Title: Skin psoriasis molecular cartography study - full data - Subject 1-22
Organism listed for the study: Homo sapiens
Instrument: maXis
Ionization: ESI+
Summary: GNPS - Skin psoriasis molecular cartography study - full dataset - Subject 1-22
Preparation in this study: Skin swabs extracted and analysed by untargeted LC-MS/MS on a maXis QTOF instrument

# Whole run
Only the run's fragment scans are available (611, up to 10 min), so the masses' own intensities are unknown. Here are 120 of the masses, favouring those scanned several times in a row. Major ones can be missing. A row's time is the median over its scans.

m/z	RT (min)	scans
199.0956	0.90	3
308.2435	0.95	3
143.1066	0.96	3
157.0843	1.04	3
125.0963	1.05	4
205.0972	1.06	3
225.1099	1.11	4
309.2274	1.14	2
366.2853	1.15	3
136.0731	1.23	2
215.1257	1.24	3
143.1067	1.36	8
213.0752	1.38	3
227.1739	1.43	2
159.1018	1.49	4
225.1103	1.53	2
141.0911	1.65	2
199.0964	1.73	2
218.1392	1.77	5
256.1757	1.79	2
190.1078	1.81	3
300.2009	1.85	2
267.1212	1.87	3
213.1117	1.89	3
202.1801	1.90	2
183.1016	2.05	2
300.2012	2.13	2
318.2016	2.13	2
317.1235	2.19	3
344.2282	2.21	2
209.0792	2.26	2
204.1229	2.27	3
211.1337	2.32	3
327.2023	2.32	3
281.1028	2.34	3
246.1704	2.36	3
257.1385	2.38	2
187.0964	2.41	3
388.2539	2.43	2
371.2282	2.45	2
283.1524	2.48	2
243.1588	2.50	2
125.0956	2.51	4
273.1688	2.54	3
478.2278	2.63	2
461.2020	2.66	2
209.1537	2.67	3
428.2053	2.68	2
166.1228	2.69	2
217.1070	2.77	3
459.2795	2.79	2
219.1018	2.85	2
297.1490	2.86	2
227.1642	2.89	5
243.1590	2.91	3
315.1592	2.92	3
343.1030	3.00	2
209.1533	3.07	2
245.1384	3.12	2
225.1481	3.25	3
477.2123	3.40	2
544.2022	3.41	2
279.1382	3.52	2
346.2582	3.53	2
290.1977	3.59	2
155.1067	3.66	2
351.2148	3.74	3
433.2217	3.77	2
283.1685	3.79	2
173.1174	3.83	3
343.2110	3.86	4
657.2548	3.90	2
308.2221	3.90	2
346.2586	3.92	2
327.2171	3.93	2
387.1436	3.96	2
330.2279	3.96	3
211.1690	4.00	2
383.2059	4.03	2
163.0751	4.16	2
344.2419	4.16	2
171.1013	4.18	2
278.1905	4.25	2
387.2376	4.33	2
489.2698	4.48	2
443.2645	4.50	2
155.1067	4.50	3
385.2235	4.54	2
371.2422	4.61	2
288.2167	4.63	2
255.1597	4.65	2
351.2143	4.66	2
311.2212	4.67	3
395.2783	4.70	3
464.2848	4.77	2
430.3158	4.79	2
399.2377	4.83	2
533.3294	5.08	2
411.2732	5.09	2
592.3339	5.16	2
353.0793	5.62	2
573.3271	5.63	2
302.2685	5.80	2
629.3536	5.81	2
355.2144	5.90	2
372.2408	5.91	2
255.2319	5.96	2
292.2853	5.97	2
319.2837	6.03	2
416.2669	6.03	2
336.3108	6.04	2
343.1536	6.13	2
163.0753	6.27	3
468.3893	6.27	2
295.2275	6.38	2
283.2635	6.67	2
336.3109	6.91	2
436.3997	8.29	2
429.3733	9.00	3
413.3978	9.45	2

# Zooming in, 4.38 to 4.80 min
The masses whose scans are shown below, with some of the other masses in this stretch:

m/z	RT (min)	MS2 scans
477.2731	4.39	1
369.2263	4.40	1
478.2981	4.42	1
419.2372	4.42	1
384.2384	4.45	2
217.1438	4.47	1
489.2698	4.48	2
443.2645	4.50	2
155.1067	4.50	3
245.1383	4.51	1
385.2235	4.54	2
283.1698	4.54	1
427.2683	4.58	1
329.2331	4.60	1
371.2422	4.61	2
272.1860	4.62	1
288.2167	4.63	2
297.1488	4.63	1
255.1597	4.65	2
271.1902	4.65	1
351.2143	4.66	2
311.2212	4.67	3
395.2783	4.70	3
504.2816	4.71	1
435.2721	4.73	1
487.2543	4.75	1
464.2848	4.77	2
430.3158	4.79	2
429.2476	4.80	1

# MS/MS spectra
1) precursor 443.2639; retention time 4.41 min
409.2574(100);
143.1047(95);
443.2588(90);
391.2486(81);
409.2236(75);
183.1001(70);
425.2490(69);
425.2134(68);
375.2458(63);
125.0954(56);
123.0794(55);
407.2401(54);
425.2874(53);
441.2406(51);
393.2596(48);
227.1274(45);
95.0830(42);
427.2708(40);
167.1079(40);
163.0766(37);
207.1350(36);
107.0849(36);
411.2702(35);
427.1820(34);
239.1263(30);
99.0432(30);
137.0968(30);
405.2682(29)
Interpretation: Losses from the precursor: 2 H2O to 407.2401. Small ions: 137.0968 C9H13O+, 107.0849 C8H11+.

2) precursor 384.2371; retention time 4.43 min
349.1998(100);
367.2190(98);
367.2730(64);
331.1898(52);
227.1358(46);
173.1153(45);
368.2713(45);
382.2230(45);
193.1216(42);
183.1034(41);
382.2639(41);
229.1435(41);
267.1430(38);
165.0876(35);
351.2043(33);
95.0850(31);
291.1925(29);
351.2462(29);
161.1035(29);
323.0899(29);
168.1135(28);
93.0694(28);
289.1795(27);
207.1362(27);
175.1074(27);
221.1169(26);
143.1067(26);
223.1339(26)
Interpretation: Losses from the precursor: H2O + NH3 to 349.1998. Small ions: 95.0850 C7H11+, 93.0694 C7H9+.

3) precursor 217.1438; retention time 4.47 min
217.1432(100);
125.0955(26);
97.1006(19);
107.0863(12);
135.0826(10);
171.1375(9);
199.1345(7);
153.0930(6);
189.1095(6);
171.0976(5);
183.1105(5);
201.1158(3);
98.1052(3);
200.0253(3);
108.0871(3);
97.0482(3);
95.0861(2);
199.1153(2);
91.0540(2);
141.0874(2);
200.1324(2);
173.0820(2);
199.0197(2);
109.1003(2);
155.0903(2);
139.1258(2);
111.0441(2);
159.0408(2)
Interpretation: Likely formula C11H20O4 ([M+H]+, ion C11H21O4+). This scan alone may not settle the call.
Annotated peaks: 91.0540: C7H7+; 95.0861: C7H11+; 97.1006: C7H13+; 107.0863: C8H11+; 109.1003: C8H13+; 111.0441: C6H7O2+; 125.0955: C8H13O+; 171.1375: C10H19O2+; 217.1432: C11H21O4+ (precursor)
Candidates for C11H20O4 [M+H]+, with the chance of each: azelaic acid monoethyl ester, CCOC(=O)CCCCCCCC(=O)O: 38%; not listed: 62%

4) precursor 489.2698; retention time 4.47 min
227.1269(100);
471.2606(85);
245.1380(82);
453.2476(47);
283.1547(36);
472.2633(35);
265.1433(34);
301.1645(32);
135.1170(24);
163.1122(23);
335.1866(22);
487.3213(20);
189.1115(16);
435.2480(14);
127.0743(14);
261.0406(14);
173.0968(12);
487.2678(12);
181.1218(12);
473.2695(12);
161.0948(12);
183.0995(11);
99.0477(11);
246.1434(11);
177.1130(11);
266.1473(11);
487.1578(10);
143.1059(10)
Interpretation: Tentative composition C24H41O10+.
Annotated peaks: 127.0743: C7H11O2+; 135.1170: C10H15+; 143.1059: C8H15O2+; 161.0948: C11H13O+; 163.1122: C11H15O+; 173.0968: C12H13O+; 177.1130: C8H17O4+; 181.1218: C11H17O2+; 189.1115: C9H17O4+; 227.1269: C12H19O4+; 245.1380: C12H21O5+; 261.0406: C13H9O6+; 265.1433: C15H21O4+; 283.1547: C15H23O5+; 301.1645: C15H25O6+; 453.2476: C24H37O8+; 471.2606: C24H39O9+

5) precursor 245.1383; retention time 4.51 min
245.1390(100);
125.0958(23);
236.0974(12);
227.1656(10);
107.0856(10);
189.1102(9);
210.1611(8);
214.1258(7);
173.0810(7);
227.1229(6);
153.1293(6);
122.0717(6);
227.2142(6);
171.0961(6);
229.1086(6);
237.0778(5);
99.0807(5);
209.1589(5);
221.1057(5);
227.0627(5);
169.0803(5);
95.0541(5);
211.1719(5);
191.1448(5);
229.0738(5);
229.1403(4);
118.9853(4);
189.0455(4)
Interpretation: Tentative composition C12H21O5+.

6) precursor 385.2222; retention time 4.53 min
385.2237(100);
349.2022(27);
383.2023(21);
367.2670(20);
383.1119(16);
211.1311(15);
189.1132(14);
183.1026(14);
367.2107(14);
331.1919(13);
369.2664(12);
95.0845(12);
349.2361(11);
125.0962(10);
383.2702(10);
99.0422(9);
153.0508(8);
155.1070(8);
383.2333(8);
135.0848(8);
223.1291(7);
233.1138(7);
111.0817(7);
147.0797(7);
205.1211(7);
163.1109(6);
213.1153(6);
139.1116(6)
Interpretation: Tentative composition C20H33O7+.

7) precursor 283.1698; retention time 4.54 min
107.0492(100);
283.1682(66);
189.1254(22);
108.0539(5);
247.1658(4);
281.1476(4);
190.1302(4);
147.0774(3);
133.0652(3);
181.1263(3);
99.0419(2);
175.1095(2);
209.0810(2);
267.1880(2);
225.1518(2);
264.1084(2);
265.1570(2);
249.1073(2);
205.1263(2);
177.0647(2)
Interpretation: The ion is C19H23O2+. This scan alone may not settle the call.
Annotated peaks: 107.0492: C7H7O+; 283.1682: C19H23O2+ (precursor)

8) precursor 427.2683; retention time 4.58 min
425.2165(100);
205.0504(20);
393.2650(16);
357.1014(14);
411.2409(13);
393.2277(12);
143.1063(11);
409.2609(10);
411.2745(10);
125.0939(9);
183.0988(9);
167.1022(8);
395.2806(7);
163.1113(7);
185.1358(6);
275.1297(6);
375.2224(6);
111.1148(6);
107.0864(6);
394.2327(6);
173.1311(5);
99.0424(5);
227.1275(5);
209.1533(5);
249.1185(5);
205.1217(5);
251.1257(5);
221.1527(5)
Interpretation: Tentative composition C23H39O7+.

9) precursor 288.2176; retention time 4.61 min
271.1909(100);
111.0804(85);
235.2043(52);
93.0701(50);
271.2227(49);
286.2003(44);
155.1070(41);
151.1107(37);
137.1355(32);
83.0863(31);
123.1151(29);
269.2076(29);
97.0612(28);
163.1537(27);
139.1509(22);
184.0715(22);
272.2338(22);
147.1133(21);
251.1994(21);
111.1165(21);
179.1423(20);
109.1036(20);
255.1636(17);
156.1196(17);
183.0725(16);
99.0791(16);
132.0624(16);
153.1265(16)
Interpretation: Tentative composition C15H30NO4+.

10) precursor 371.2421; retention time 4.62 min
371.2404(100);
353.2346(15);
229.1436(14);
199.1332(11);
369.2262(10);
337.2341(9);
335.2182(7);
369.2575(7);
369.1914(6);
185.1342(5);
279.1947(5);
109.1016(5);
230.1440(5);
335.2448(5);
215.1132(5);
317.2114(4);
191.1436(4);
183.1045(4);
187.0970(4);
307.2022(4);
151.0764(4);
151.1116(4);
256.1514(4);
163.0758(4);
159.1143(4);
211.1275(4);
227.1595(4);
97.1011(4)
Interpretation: Tentative composition C20H35O6+.

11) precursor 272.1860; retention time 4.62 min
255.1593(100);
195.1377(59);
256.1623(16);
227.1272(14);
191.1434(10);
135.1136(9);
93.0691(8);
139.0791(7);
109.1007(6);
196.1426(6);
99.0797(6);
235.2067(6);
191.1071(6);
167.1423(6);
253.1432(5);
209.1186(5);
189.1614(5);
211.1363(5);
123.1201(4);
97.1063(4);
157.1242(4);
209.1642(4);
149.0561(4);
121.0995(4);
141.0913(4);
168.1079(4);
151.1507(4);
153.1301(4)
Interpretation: Tentative composition C14H26NO4+.
Annotated peaks: 93.0691: C7H9+; 99.0797: C6H11O+; 109.1007: C8H13+; 167.1423: C11H19O+; 191.1071: C12H15O2+; 191.1434: C13H19O+; 195.1377: C12H19O2+; 227.1272: C12H19O4+; 255.1593: C14H23O4+

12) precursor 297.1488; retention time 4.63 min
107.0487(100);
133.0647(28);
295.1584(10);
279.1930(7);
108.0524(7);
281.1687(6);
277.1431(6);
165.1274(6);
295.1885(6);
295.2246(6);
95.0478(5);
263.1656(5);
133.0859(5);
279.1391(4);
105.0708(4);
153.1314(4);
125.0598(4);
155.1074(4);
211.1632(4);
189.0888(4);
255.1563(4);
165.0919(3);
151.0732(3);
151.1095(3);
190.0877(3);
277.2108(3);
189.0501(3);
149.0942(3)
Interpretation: Likely formula C19H20O3 ([M+H]+, ion C19H21O3+).
Annotated peaks: 95.0478: C6H7O+; 105.0708: C8H9+; 107.0487: C7H7O+; 125.0598: C7H9O2+; 133.0647: C9H9O+; 155.1074: C9H15O2+; 165.1274: C11H17O+; 279.1391: C19H19O2+

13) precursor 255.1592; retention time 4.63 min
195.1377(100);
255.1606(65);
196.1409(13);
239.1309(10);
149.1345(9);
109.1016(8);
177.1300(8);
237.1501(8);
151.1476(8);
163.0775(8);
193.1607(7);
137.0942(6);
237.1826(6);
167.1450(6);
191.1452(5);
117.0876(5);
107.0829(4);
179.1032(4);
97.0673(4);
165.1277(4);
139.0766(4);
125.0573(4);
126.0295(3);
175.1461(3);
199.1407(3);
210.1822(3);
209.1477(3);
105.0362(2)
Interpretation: Likely formula C14H22O4 ([M+H]+, ion C14H23O4+).
Annotated peaks: 109.1016: C8H13+; 151.1476: C11H19+; 195.1377: C12H19O2+; 255.1606: C14H23O4+ (precursor)

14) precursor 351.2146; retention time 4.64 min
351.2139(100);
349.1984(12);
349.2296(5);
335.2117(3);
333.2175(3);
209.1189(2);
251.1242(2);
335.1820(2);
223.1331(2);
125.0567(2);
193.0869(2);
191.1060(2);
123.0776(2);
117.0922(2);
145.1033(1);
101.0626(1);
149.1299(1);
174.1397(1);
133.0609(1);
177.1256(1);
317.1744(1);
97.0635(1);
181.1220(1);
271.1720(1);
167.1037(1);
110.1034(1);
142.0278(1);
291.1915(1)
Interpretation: Tentative composition C20H31O5+. This scan alone may not settle the call.

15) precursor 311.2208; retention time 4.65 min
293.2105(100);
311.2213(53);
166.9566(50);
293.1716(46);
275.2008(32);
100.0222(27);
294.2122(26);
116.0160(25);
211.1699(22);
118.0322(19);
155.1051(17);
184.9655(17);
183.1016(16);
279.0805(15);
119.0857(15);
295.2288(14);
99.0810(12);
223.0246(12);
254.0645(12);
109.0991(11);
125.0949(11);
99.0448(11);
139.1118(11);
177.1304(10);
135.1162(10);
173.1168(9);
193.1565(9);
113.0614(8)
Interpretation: Likely formula C18H30O4 ([M+H]+, ion C18H31O4+).

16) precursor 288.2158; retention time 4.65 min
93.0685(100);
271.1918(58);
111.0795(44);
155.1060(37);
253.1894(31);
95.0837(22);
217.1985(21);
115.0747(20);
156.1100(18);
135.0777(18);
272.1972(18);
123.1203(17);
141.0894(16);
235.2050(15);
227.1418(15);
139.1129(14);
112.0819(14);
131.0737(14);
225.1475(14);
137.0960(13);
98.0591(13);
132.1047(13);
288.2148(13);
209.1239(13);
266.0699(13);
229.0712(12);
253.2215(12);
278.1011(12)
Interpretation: The ion is C15H30NO4+.

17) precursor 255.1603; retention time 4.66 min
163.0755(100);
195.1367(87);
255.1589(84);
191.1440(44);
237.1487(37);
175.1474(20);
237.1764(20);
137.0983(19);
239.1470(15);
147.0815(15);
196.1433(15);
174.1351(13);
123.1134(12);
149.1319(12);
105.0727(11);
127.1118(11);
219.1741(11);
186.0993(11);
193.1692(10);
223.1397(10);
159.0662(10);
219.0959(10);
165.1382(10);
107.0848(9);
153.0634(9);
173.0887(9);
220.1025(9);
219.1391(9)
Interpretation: Tentative composition C14H23O4+. This scan alone may not settle the call.

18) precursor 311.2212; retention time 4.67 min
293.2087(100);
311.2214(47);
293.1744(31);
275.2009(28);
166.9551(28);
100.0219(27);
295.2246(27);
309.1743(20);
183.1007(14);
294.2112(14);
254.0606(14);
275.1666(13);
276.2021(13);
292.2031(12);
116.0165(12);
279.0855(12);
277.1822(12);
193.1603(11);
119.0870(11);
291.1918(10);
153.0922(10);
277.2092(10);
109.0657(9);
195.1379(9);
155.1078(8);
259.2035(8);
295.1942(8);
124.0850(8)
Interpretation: Likely formula C18H30O4 ([M+H]+, ion C18H31O4+).

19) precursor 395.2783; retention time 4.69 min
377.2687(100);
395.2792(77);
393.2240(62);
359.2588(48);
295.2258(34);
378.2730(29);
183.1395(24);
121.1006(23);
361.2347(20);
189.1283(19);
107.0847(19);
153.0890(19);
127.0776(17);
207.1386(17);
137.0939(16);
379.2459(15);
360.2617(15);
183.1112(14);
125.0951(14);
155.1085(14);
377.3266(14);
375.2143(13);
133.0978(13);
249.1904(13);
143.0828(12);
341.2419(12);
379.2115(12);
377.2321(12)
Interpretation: Tentative composition C23H39O5+.

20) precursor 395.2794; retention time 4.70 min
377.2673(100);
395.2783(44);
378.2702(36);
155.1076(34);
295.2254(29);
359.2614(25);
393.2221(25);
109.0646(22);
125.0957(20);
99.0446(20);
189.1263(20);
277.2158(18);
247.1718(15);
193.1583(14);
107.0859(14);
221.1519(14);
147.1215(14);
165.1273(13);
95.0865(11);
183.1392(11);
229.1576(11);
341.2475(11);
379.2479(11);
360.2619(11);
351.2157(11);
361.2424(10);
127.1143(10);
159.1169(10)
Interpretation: Tentative composition C23H39O5+.
Annotated peaks: 95.0865: C7H11+; 99.0446: C5H7O2+; 107.0859: C8H11+; 109.0646: C7H9O+; 125.0957: C8H13O+; 155.1076: C9H15O2+; 159.1169: C12H15+; 165.1273: C11H17O+; 189.1263: C13H17O+; 193.1583: C13H21O+; 221.1519: C14H21O2+; 277.2158: C18H29O2+; 295.2254: C18H31O3+; 341.2475: C23H33O2+; 351.2157: C20H31O5+; 377.2673: C23H37O4+; 379.2479: C22H35O5+; 395.2783: C23H39O5+ (precursor)

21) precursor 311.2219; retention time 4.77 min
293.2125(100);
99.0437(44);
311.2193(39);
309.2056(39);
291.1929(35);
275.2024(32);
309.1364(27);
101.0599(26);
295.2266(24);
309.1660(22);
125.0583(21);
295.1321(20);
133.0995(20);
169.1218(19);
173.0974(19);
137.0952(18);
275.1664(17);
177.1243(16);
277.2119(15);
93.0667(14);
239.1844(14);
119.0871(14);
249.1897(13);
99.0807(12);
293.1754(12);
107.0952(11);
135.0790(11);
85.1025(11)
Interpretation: Likely formula C18H30O4 ([M+H]+, ion C18H31O4+).

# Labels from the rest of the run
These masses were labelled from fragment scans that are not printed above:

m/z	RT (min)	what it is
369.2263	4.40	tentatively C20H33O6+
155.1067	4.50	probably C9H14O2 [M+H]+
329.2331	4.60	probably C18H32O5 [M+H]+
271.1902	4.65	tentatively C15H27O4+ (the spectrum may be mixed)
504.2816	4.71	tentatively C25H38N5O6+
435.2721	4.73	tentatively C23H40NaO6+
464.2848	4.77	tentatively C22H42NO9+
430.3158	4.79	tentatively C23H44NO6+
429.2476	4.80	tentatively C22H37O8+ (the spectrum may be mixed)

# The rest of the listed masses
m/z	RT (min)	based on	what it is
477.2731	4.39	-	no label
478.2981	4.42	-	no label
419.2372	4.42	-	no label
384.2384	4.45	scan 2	no label
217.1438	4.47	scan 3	probably C11H20O4 [M+H]+
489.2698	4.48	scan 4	tentatively C24H41O10+
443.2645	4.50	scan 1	no label
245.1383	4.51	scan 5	tentatively C12H21O5+
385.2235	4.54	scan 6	tentatively C20H33O7+
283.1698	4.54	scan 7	probably C19H23O2+
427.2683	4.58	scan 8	tentatively C23H39O7+
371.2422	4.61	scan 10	tentatively C20H35O6+
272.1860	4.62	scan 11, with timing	probably [M+NH4]+ of the molecule that gives 255.1597 (C14H22O4)
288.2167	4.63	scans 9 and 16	tentatively C15H30NO4+
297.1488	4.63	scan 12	probably C19H20O3 [M+H]+
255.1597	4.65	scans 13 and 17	probably C14H22O4 [M+H]+
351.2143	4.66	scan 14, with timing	tentatively C20H31O5+, though it may just be [M+Na]+ of the molecule that gives 329.2331 (C18H32O5)
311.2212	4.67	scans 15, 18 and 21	probably C18H30O4 [M+H]+
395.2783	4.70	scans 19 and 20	tentatively C23H39O5+
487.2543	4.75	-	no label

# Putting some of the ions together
- At 4.65 min, 2 masses probably come from one molecule, C14H22O4: 255.1597 [M+H]+ and 272.1860 [M+NH4]+.